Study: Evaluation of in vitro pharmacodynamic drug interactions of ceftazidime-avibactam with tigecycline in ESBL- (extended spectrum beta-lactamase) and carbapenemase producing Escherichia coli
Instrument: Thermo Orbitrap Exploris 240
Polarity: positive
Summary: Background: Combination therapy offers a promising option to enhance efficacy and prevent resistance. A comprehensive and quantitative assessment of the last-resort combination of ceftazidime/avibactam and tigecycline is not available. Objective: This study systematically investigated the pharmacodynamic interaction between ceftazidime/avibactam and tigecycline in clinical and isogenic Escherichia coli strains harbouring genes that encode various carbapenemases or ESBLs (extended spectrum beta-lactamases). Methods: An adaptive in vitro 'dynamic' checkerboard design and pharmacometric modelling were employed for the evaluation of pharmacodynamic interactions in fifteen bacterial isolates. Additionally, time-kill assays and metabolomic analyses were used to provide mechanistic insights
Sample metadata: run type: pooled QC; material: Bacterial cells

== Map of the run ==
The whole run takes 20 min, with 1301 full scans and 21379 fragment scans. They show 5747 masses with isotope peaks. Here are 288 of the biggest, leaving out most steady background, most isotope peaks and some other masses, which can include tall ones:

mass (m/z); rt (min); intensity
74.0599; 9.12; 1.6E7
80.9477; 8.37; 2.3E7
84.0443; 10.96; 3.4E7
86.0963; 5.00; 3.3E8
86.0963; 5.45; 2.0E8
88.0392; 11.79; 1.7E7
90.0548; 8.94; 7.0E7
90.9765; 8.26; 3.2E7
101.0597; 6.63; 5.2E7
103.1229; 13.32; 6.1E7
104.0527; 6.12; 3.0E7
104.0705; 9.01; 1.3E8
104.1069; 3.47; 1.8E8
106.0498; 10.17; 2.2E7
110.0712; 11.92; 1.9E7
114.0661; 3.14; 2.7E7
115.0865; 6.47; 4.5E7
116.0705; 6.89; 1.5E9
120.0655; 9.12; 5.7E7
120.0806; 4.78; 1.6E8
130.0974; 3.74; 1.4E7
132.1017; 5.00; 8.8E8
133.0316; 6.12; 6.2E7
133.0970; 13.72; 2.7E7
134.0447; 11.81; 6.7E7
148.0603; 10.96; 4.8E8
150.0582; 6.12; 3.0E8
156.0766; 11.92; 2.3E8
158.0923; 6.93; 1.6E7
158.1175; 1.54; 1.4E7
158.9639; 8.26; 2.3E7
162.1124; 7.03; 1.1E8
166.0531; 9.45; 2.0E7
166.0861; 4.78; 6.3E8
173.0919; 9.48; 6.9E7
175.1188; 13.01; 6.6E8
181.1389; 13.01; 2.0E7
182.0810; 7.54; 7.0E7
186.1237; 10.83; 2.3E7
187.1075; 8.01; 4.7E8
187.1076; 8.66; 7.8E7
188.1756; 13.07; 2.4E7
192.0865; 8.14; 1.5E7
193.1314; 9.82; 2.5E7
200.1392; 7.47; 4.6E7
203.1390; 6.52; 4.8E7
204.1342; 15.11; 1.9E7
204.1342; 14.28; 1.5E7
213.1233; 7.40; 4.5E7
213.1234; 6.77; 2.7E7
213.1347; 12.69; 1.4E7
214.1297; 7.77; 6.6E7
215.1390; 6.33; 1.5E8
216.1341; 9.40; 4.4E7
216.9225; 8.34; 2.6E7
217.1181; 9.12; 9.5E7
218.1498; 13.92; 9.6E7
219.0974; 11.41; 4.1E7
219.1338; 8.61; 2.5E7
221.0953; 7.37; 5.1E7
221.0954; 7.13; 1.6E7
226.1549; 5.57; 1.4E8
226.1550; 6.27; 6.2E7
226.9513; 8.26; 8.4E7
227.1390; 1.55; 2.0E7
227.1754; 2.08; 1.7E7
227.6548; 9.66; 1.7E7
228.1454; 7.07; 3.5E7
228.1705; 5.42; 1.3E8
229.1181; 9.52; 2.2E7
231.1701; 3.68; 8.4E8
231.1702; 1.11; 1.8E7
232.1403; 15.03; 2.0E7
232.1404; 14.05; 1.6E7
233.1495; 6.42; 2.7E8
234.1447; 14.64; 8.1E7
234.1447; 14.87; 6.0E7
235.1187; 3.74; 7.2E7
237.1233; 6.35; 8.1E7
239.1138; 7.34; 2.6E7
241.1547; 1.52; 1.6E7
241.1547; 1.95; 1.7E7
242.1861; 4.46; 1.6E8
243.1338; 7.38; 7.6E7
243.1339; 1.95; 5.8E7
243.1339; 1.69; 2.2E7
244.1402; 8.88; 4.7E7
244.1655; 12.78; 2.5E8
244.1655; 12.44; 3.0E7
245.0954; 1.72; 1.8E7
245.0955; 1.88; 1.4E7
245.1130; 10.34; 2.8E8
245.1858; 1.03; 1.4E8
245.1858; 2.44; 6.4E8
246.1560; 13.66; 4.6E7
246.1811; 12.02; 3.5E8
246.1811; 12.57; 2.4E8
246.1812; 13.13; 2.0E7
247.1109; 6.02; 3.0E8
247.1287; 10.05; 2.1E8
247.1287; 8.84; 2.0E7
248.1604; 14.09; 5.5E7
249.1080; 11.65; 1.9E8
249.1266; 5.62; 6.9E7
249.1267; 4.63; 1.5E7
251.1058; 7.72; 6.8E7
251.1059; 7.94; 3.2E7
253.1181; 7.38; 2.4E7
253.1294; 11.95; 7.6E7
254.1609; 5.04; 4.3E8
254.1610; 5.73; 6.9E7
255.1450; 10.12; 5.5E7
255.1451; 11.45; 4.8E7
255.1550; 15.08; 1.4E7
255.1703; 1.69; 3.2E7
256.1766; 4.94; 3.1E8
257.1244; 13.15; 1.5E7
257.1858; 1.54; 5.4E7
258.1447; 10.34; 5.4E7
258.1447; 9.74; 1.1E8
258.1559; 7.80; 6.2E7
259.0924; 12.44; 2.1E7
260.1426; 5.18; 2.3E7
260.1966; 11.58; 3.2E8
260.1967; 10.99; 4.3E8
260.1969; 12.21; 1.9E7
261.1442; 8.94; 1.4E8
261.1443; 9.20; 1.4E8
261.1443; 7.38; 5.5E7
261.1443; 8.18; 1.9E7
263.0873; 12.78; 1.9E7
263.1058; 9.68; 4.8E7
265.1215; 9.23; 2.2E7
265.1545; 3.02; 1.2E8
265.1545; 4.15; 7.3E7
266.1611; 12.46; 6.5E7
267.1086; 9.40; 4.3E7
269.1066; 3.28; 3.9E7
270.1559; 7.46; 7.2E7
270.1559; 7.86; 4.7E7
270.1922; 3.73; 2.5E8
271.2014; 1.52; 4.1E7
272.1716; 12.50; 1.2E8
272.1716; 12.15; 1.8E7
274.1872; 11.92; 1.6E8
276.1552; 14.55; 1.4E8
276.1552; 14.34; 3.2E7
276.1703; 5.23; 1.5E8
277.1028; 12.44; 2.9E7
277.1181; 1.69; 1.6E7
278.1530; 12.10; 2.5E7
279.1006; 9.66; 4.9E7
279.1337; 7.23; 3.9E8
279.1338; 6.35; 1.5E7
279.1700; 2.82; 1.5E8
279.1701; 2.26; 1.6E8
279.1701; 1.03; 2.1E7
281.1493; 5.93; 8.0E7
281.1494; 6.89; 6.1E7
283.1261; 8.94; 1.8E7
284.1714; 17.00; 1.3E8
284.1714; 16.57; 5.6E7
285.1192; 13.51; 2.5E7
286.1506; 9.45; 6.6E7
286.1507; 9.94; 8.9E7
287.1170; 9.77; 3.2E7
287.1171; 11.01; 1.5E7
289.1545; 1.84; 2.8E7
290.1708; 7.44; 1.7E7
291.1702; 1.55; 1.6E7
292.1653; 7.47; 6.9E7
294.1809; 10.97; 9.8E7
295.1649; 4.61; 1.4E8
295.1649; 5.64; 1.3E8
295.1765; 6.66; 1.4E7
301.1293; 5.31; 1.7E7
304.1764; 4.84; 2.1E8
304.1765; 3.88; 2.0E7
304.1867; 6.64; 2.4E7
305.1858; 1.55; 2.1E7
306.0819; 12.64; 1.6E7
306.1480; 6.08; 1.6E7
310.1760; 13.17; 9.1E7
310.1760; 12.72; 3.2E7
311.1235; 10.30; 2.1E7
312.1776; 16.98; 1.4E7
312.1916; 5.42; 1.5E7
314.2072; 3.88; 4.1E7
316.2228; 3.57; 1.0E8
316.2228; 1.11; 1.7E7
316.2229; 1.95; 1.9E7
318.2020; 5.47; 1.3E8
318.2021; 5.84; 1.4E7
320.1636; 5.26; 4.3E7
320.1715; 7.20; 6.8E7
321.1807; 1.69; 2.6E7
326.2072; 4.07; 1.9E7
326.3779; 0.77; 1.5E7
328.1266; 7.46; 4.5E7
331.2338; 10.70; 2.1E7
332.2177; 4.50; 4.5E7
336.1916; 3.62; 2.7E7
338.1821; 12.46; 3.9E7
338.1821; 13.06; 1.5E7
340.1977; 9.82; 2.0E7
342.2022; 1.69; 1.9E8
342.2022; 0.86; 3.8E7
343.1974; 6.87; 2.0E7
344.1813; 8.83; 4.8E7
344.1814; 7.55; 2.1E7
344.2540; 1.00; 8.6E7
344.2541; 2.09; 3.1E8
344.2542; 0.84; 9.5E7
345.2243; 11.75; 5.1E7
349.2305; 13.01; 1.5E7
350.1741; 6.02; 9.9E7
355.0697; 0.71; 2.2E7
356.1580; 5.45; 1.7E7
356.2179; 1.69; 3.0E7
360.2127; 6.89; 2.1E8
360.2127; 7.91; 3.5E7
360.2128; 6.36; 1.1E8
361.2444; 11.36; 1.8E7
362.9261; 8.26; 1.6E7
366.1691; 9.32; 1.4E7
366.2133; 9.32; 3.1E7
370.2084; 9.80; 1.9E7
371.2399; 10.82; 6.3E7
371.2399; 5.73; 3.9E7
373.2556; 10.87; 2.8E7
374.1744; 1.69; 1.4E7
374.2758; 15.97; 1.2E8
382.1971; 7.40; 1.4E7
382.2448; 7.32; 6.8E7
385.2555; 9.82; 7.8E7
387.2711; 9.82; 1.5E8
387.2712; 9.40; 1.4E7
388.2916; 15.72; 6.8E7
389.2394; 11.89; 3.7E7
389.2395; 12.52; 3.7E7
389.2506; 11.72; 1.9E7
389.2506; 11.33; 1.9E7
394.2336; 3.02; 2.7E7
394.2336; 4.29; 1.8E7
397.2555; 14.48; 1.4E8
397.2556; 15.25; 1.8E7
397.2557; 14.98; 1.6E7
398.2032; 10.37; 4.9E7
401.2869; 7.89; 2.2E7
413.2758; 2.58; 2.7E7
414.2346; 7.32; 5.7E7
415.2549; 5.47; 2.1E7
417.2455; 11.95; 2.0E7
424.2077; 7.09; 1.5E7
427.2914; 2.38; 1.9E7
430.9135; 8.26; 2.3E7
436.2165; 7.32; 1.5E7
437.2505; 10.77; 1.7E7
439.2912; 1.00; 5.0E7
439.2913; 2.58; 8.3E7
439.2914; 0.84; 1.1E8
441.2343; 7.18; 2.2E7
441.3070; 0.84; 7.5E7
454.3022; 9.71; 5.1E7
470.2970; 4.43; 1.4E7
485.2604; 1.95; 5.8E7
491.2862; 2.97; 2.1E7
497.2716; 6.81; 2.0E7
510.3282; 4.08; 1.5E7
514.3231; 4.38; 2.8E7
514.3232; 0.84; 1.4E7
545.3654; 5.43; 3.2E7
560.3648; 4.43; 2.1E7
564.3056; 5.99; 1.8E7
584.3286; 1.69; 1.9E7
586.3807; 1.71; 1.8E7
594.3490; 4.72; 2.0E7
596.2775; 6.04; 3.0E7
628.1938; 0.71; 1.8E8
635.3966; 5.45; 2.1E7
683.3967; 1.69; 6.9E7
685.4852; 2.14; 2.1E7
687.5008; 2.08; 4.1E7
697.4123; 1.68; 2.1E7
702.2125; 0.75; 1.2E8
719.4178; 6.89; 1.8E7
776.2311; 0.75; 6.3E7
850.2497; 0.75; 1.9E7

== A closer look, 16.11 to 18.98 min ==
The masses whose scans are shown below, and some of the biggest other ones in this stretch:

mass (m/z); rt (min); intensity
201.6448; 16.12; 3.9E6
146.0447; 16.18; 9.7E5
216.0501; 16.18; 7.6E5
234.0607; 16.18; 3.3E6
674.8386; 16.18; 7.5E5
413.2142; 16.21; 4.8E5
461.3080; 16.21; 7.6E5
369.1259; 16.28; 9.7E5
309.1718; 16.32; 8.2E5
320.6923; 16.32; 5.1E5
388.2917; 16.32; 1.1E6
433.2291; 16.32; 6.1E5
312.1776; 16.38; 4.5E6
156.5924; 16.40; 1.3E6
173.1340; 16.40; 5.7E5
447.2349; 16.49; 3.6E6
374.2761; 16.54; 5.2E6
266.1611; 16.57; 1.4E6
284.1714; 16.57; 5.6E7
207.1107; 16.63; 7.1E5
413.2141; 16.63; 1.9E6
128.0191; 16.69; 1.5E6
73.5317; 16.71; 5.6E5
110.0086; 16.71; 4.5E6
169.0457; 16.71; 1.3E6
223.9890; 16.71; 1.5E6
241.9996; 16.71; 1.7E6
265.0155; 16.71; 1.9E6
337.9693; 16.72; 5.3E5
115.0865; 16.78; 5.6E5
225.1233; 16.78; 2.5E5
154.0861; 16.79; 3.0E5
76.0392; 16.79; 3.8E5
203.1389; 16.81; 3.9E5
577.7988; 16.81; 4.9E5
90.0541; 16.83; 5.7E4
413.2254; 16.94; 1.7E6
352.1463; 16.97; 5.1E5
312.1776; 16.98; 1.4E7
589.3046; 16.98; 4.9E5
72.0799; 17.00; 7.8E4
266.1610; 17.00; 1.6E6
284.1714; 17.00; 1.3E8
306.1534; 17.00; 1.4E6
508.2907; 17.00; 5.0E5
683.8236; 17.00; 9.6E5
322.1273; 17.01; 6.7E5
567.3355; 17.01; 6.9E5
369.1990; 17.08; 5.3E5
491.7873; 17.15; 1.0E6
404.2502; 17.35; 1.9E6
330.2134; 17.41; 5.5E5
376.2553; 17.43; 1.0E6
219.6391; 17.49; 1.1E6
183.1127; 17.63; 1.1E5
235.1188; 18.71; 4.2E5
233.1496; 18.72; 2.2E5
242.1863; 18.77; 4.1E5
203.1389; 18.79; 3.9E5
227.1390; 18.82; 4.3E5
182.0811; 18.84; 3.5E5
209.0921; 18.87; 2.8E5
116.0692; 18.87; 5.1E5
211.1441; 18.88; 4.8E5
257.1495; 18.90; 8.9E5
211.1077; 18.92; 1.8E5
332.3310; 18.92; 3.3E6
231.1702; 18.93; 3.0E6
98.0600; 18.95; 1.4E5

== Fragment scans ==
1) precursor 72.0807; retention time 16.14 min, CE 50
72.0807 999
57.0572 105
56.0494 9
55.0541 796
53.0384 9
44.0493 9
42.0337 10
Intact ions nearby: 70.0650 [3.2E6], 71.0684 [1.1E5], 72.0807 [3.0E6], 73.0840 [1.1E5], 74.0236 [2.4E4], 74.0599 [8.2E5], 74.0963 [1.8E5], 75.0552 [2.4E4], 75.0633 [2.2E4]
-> Ion formula C4H10N+; adduct and structure open. May be an in-source fragment.
Peaks:
- 55.0541 C4H7+ (loss of NH3)
- 72.0807 C4H10N+ precursor

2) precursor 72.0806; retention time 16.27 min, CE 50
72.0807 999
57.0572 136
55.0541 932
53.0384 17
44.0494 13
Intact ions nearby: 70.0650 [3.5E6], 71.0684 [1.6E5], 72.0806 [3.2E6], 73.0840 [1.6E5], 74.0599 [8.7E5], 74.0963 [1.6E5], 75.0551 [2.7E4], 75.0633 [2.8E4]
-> Ion formula C4H10N+; adduct and structure open. May be an in-source fragment.
Peaks:
- 55.0541 C4H7+ (loss of NH3)
- 72.0807 C4H10N+ precursor

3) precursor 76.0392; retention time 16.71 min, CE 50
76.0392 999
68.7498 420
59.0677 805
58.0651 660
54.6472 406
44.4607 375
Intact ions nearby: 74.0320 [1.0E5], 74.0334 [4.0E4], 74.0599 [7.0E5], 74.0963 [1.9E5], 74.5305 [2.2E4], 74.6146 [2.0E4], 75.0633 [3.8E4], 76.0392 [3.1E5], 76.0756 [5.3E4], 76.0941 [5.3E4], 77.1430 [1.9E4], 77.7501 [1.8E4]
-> Tentative composition C2H6NO2+. Some main peaks are unassigned, so the spectrum may be mixed.

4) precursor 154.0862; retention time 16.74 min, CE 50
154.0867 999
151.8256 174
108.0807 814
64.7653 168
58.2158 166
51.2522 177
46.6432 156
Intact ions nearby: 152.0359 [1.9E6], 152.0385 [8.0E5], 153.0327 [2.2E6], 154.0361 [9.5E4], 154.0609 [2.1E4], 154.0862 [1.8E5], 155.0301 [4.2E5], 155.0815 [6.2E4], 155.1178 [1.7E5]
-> Ion formula C8H12NO2+; adduct and structure open. A better scan would help confirm this.

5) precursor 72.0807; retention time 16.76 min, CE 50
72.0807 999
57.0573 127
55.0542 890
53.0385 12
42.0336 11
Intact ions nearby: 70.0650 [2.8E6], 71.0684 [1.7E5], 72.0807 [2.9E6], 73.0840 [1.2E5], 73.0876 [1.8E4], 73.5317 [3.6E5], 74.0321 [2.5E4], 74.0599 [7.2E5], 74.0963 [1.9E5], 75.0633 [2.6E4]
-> Ion formula C4H10N+; adduct and structure open. May be an in-source fragment.
Peaks:
- 55.0542 C4H7+ (loss of NH3)
- 72.0807 C4H10N+ precursor

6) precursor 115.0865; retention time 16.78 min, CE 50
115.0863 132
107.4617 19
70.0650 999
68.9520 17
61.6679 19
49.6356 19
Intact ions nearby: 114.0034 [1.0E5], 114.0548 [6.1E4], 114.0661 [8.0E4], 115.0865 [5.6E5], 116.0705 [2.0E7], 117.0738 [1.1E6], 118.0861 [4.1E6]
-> Ion formula C5H11N2O+; adduct and structure open. A better scan would help confirm this.
Peaks:
- 70.0650 C4H8N+ (loss of CH3NO)
- 115.0863 C5H11N2O+ precursor

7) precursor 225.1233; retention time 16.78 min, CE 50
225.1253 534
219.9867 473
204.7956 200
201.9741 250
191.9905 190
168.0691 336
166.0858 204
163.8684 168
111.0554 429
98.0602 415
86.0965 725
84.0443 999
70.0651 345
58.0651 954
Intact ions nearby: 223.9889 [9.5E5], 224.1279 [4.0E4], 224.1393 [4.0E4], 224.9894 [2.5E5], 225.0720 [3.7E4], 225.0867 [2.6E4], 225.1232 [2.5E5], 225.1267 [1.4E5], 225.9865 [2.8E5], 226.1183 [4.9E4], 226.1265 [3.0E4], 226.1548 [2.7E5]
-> Fragments with one fitting formula: 111.0554 C5H7N2O+, 98.0602 C5H8NO+, 86.0965 C5H12N+, 84.0443 C4H6NO+, 70.0651 C4H8N+, 58.0651 C3H8N+. Often a marker: 86.0965 (leucine or isoleucine immonium), 84.0443 (glutamate or glutamine fragment), 70.0651 (proline immonium); isomers are possible. No formula scored well. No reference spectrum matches. The spectrum may be mixed.

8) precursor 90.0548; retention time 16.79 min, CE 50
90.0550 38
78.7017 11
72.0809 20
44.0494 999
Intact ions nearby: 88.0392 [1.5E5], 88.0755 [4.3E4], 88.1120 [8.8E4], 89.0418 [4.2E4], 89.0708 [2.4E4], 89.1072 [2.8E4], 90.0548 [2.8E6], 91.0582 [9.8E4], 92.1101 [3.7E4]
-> Tentatively Alanine, CC(N)C(=O)O (C3H7NO2, [M+H]+).
Peaks:
- 44.0494 C2H6N+ (loss of CH2O2)
- 90.0550 C3H8NO2+ precursor
Candidates for C3H7NO2 [M+H]+, with the chance of each:
- Alanine, CC(N)C(=O)O: 0.51
- Sarcosine, CNCC(=O)O: 0.13
- not listed: 0.36

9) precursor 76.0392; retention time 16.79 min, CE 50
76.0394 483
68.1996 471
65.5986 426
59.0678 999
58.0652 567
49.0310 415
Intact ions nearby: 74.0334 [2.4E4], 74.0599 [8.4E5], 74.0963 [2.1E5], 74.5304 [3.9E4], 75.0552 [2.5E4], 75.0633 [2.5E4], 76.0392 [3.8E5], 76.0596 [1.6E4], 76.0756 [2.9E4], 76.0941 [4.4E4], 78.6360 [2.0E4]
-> Tentative composition C2H6NO2+. Some main peaks are unassigned, so the spectrum may be mixed.

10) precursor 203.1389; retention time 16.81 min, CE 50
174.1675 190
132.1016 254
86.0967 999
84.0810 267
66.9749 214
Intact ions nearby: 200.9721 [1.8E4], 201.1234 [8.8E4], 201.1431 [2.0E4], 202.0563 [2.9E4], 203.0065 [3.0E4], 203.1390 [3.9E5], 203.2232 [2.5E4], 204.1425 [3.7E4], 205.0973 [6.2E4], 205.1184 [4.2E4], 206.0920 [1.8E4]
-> Ion C9H19N2O3+, likely [M+H]+ of C9H18N2O3; structure open.
Peaks:
- 84.0810 C5H10N+
- 86.0967 C5H12N+
- 132.1016 C6H14NO2+ (loss of C3H5NO)

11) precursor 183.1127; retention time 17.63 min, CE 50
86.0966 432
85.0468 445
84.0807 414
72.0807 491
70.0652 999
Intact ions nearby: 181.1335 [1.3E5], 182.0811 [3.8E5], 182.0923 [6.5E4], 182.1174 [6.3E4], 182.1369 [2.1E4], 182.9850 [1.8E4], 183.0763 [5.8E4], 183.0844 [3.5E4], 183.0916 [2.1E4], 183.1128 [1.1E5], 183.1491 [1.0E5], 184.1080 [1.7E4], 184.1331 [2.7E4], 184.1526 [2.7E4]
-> Ion C9H15N2O2+, likely [M+H]+ of C9H14N2O2; structure open. The spectrum may be mixed.
Peaks:
- 70.0652 C4H8N+
- 72.0807 C4H10N+
- 84.0807 C5H10N+ (loss of C4H5NO2)
- 86.0966 C5H12N+ (loss of C4H3NO2)

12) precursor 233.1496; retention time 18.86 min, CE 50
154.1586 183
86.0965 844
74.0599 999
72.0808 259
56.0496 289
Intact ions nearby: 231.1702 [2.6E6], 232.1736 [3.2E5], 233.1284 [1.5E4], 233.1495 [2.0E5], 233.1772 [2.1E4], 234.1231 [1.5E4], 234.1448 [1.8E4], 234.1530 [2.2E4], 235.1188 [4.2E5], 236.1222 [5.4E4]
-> Ion C10H21N2O4+, likely [M+H]+ of C10H20N2O4; structure open.
Peaks:
- 56.0496 C3H6N+
- 72.0808 C4H10N+
- 74.0599 C3H8NO+
- 86.0965 C5H12N+
Candidates for C10H20N2O4 [M+H]+, with the chance of each:
- Threonylleucine, CC(C)CC(NC(=O)C(N)C(C)O)C(=O)O: 0.11
- Thr-Ile, CCC(C)C(NC(=O)C(N)C(C)O)C(=O)O: 0.05
- not listed: 0.84

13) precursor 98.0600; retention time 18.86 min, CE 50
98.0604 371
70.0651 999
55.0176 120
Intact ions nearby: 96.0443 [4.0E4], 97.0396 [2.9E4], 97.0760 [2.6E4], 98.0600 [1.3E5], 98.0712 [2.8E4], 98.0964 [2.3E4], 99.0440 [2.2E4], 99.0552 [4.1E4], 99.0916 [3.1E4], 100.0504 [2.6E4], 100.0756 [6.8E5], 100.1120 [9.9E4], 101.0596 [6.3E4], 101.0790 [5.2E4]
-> Ion formula C5H8NO+; adduct and structure open.
Peaks:
- 55.0176 C3H3O+ (loss of C2H5N)
- 70.0651 C4H8N+ (loss of CO)
- 98.0604 C5H8NO+ precursor

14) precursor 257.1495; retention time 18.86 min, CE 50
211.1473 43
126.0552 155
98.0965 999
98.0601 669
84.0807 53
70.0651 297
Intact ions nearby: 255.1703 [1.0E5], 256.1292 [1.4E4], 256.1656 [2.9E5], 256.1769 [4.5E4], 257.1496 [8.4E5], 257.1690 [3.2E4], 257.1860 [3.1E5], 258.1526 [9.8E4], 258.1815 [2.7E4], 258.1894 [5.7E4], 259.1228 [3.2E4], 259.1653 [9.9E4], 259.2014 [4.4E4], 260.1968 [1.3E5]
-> Ion C12H21N2O4+, likely [M+H]+ of C12H20N2O4; structure open. Class: Carboxylic acids and derivatives.
Peaks:
- 70.0651 C4H8N+
- 84.0807 C5H10N+
- 98.0601 C5H8NO+
- 98.0965 C6H12N+
- 126.0552 C6H8NO2+
Candidates for C12H20N2O4 [M+H]+, with the chance of each:
- CCC(C)C(NC(=O)CN1CCCC1=O)C(=O)O: 0.10
- CC(C)CC(NC(=O)C1CCCN1C=O)C(=O)O (in silico): 0.06
- CCC(C)C(NC(=O)C1CCCN1C=O)C(=O)O (in silico): 0.05
- CC(C)CC(NC(=O)CN1CCCC1=O)C(=O)O: 0.03
- not listed: 0.76

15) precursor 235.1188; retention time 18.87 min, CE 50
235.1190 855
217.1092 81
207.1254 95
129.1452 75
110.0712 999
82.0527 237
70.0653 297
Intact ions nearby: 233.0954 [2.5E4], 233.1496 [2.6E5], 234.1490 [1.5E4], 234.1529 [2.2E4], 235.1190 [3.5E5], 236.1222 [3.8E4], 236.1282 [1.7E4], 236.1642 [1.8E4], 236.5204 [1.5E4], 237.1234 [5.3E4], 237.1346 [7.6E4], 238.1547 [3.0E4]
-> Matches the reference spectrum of Cyclo(his-pro). Formula C11H14N4O2, ion [M+H]+, structure O=C1NC(Cc2cnc[nH]2)C(=O)N2CCCC12.
Peaks:
- 70.0653 C4H8N+
- 110.0712 C5H8N3+
- 217.1092 C11H13N4O+ (loss of H2O)
- 235.1190 C11H15N4O2+ precursor

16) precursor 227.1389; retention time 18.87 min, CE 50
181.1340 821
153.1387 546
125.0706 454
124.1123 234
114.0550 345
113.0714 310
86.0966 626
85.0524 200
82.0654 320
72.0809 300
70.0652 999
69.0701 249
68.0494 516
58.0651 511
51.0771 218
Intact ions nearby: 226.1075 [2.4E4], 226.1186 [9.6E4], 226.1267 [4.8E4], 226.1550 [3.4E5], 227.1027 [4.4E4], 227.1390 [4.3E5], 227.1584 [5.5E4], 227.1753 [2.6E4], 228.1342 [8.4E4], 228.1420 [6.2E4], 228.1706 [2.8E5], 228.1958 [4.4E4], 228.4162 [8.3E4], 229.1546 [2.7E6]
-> Ion C11H19N2O3+, likely [M+H]+ of C11H18N2O3; structure open.
Peaks:
- 58.0651 C3H8N+
- 68.0494 C4H6N+
- 69.0701 C5H9+
- 70.0652 C4H8N+
- 72.0809 C4H10N+
- 82.0654 C5H8N+
- 86.0966 C5H12N+
- 113.0714 C5H9N2O+
- 114.0550 C5H8NO2+
- 124.1123 C8H14N+
- 125.0706 C6H9N2O+
- 153.1387 C9H17N2+ (loss of C2H2O3)
- 181.1340 C10H17N2O+ (loss of CH2O2)
Candidates for C11H18N2O3 [M+H]+, with the chance of each:
- cyclo(L-Leu-L-4-Hyp), CC(C)CC1NC(=O)C2CC(O)CN2C1=O: 0.12
- CC(C)CC1NC(=O)C2C(O)CCN2C1=O: 0.10
- CCC(C)C1NC(=O)C2C(O)CCN2C1=O: 0.07
- CCC(C)C1NC(=O)C2CCC(O)N2C1=O: 0.04
- Staphyloamide A, CCC(C)C1NC(=O)C2(O)CCCN2C1=O: 0.04
- not listed: 0.63

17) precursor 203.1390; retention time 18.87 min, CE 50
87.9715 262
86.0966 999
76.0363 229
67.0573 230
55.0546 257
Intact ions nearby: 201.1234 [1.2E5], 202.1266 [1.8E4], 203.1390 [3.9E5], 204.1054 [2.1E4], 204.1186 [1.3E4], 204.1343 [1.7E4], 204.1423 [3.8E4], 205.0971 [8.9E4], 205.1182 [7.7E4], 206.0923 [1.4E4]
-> Ion formula C9H19N2O3+; adduct and structure open. Class: Carboxylic acids and derivatives.
Peaks:
- 55.0546 C4H7+
- 86.0966 C5H12N+
Candidates for C9H18N2O3 [M+H]+, with the chance of each:
- Leu-ala, CC(C)CC(N)C(=O)NC(C)C(=O)O: 0.06
- Ala-Ile, CCC(C)C(NC(=O)C(C)N)C(=O)O: 0.04
- CC(C)CC(N)CC(=O)NCC(=O)O (in silico): 0.04
- not listed: 0.86

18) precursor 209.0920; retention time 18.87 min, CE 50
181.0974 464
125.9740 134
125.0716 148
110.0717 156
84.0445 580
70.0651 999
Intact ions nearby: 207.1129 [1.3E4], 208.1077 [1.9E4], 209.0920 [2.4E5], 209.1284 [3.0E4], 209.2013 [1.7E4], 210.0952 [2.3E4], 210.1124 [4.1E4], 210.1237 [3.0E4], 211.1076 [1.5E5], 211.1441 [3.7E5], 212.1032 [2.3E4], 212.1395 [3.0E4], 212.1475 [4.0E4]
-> Ion formula C10H13N2O3+; adduct and structure open.
Peaks:
- 70.0651 C4H8N+
- 84.0445 C4H6NO+
- 125.0716 C6H9N2O+ (loss of C4H4O2)
- 181.0974 C9H13N2O2+ (loss of CO)
Candidates, with the chance of each:
- 1,7-diazatricyclo[7.3.0.03,7]dodecane-2,6,8-trione, O=C1C2CCC(=O)N2C(=O)C2CCCN12 as [M+H]+: 0.21
- Cyclo(Pro-Glu), O=C(O)CCC1NC(=O)C2CCCN2C1=O as [M+H-H2O]+: 0.10
- PyroGlu-Pro, O=C1CCC(C(=O)N2CCCC2C(=O)O)N1 as [M+H-H2O]+: 0.06
- not listed: 0.63

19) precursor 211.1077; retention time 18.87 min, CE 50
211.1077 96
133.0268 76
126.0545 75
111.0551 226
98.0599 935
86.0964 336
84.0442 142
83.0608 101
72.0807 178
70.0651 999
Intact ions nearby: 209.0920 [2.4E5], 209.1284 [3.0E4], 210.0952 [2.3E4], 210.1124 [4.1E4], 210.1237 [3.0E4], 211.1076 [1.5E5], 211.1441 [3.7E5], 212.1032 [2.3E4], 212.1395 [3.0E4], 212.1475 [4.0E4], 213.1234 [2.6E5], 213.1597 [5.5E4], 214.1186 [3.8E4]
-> Ion formula C10H15N2O3+; adduct and structure open.
Peaks:
- 70.0651 C4H8N+
- 72.0807 C4H10N+
- 83.0608 C4H7N2+
- 84.0442 C4H6NO+
- 86.0964 C5H12N+
- 98.0599 C5H8NO+
- 111.0551 C5H7N2O+
- 126.0545 C6H8NO2+ (loss of C4H7NO)
- 211.1077 C10H15N2O3+ precursor
Candidates for C10H14N2O3 [M+H]+, with the chance of each:
- Cyclic-Pro-hyp, O=C1C2CC(O)CN2C(=O)C2CCCN12: 0.10
- not listed: 0.90

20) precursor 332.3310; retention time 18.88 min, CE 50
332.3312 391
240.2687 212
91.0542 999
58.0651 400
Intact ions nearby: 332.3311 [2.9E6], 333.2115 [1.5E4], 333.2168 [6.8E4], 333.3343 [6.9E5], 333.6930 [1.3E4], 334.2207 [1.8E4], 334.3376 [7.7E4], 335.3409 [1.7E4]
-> [M]+ of C23H42N: Benzyl-dimethyl-tetradecylammonium, CCCCCCCCCCCCCC[N+](C)(C)Cc1ccccc1, or an isomer much like it.
Peaks:
- 58.0651 C3H8N+
- 91.0542 C7H7+
- 240.2687 C16H34N+ (loss of C7H8)
- 332.3312 C23H42N+ precursor

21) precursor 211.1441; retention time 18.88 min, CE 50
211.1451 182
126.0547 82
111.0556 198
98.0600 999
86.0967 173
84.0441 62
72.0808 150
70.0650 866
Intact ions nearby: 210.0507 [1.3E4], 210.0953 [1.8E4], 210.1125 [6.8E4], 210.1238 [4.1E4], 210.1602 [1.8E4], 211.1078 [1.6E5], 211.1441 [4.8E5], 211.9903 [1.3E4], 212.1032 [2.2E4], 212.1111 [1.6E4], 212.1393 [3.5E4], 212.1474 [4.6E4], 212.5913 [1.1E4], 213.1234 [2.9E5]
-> Ion formula C11H19N2O2+; adduct and structure open. Class: Carboxylic acids and derivatives.
Peaks:
- 70.0650 C4H8N+
- 72.0808 C4H10N+
- 84.0441 C4H6NO+
- 86.0967 C5H12N+
- 98.0600 C5H8NO+
- 111.0556 C5H7N2O+
- 126.0547 C6H8NO2+ (loss of C5H11N)
- 211.1451 C11H19N2O2+ precursor

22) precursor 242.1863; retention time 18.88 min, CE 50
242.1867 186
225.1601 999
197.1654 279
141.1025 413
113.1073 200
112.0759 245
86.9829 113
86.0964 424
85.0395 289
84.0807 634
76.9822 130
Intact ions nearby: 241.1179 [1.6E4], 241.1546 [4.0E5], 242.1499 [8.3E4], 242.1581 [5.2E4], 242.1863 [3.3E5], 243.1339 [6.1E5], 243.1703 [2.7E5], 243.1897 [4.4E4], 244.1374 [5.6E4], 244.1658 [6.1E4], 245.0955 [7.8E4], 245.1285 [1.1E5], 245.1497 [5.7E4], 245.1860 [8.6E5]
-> Ion C12H24N3O2+, likely [M+H]+ of C12H23N3O2; structure open.
Peaks:
- 84.0807 C5H10N+
- 85.0395 C3H5N2O+
- 86.0964 C5H12N+
- 112.0759 C6H10NO+
- 113.1073 C6H13N2+
- 141.1025 C7H13N2O+
- 197.1654 C11H21N2O+ (loss of CH3NO)
- 225.1601 C12H21N2O2+ (loss of NH3)
- 242.1867 C12H24N3O2+ precursor
Candidates for C12H23N3O2 [M+H]+, with the chance of each:
- 3-(4-aminobutyl)-6-(2-methylpropyl)piperazine-2,5-dione, CC(C)CC1NC(=O)C(CCCCN)NC1=O: 0.34
- 3-(4-aminobutyl)-6-[(2S)-butan-2-yl]piperazine-2,5-dione, CCC(C)C1NC(=O)C(CCCCN)NC1=O (in silico): 0.12
- not listed: 0.54

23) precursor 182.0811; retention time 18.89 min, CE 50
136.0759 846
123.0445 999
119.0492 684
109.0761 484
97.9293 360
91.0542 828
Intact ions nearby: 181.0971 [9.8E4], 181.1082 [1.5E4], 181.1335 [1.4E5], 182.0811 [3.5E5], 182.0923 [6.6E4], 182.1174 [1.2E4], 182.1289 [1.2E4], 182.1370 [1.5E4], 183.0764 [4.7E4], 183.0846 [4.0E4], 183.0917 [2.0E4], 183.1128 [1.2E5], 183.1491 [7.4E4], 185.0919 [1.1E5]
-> Tyrosine, NC(Cc1ccc(O)cc1)C(=O)O; C9H11NO3, [M+H]+. No standard was run.
Peaks:
- 91.0542 C7H7+ benzyl/tropylium
- 119.0492 C8H7O+ (loss of CH5NO2)
- 123.0445 C7H7O2+ (loss of C2H5NO)
- 136.0759 C8H10NO+ tyrosine immonium
Candidates for C9H11NO3 [M+H]+, with the chance of each:
- Tyrosine, NC(Cc1ccc(O)cc1)C(=O)O: 0.92
- not listed: 0.08

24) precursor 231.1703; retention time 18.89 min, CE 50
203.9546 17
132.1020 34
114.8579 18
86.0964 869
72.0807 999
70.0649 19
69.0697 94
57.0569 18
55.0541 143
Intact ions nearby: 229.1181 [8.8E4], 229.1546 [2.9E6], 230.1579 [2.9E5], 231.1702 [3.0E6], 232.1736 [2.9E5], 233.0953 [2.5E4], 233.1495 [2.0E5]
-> Level 2: ValylIsoleucine | C11H22N2O3 | [M+H]+ | CC(C)C(N)C(=O)NC(C(=O)O)C(C)CC Regioisomers cannot be ruled out by MS2.
Peaks:
- 55.0541 C4H7+
- 70.0649 C4H8N+
- 72.0807 C4H10N+
- 86.0964 C5H12N+
- 132.1020 C6H14NO2+ (loss of C5H9NO)

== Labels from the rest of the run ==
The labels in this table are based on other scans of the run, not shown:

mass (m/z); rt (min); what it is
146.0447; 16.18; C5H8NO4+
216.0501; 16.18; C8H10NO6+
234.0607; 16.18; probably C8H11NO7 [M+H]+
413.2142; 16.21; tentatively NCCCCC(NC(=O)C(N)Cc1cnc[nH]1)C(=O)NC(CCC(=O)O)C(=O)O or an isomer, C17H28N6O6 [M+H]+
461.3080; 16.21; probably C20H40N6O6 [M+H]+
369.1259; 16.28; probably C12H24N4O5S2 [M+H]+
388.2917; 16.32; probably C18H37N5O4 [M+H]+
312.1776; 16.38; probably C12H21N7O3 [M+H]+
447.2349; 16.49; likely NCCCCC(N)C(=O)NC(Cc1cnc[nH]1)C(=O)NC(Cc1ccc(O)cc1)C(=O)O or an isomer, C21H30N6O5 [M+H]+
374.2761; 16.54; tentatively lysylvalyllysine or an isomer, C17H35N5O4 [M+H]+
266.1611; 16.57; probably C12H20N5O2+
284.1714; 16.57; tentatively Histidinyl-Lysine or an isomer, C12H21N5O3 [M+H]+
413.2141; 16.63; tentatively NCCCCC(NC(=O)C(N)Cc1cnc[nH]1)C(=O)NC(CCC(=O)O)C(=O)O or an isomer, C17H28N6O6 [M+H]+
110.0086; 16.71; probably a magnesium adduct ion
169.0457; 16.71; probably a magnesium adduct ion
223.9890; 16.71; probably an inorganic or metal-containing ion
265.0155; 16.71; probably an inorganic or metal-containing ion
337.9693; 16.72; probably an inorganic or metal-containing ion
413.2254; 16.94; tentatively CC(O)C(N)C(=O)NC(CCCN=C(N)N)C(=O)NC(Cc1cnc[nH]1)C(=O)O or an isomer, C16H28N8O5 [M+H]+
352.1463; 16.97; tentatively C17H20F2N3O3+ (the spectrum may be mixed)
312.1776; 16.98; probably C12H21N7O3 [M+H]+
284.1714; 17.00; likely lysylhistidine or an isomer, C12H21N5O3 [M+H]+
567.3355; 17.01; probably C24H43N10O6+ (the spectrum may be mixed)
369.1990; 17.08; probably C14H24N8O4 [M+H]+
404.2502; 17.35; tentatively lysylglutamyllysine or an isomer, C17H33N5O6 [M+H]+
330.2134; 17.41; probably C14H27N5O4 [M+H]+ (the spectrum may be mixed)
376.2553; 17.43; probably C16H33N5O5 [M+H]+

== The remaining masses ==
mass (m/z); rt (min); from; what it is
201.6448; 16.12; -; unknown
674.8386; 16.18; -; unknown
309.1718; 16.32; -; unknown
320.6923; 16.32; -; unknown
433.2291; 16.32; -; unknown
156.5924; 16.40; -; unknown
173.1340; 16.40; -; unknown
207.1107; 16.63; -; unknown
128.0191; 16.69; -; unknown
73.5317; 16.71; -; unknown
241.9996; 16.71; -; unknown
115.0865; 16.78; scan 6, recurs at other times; probably C5H11N2O+ (perhaps background, or a peak's tail)
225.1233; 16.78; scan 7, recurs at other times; unknown (perhaps background, or a peak's tail)
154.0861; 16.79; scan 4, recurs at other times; probably C8H12NO2+ (perhaps background, or a peak's tail)
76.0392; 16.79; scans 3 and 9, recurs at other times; tentatively C2H6NO2+ (the spectrum may be mixed) (perhaps background, or a peak's tail)
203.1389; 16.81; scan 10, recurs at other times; probably C9H18N2O3 [M+H]+ (perhaps background, or a peak's tail)
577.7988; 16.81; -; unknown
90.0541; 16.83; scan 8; tentatively Alanine, C3H7NO2 [M+H]+
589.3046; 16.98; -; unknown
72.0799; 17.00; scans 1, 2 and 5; C4H10N+
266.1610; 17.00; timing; probably [M+H-H2O]+ of the molecule that gives 284.1714 (likely lysylhistidine or an isomer)
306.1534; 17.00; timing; probably [M+Na]+ of the molecule that gives 284.1714 (likely lysylhistidine or an isomer)
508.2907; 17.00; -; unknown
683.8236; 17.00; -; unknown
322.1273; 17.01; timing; probably [M+K]+ of the molecule that gives 284.1714 (likely lysylhistidine or an isomer)
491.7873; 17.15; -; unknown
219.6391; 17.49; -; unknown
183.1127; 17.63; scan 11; probably C9H14N2O2 [M+H]+ (the spectrum may be mixed)
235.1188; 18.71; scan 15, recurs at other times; putatively Cyclo(his-pro), C11H14N4O2 [M+H]+ (perhaps background, or a peak's tail)
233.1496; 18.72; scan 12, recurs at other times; probably C10H20N2O4 [M+H]+ (perhaps background, or a peak's tail)
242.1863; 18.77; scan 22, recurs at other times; probably C12H23N3O2 [M+H]+ (perhaps background, or a peak's tail)
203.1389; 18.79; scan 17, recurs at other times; C9H19N2O3+ (perhaps background, or a peak's tail)
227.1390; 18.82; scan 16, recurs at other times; probably C11H18N2O3 [M+H]+ (perhaps background, or a peak's tail)
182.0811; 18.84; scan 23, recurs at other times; Tyrosine, C9H11NO3 [M+H]+ (perhaps background, or a peak's tail)
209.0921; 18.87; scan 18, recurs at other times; C10H13N2O3+ (perhaps background, or a peak's tail)
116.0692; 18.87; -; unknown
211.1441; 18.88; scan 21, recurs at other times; C11H19N2O2+ (perhaps background, or a peak's tail)
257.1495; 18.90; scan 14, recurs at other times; probably C12H20N2O4 [M+H]+ (perhaps background, or a peak's tail)
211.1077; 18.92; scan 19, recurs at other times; C10H15N2O3+ (perhaps background, or a peak's tail)
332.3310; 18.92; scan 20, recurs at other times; Benzyl-dimethyl-tetradecylammonium or an isomer, C23H42N [M]+, usually a lab contaminant (perhaps background, or a peak's tail)
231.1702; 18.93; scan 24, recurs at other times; putatively ValylIsoleucine or an isomer, C11H22N2O3 [M+H]+ (perhaps background, or a peak's tail)
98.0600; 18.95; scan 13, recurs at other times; C5H8NO+ (perhaps background, or a peak's tail)

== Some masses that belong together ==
- At 17.00 min, 4 masses probably come from one molecule, likely lysylhistidine or an isomer (C12H21N5O3): 284.1714 [M+H]+, 306.1534 [M+Na]+, 322.1273 [M+K]+ and 266.1610 [M+H-H2O]+.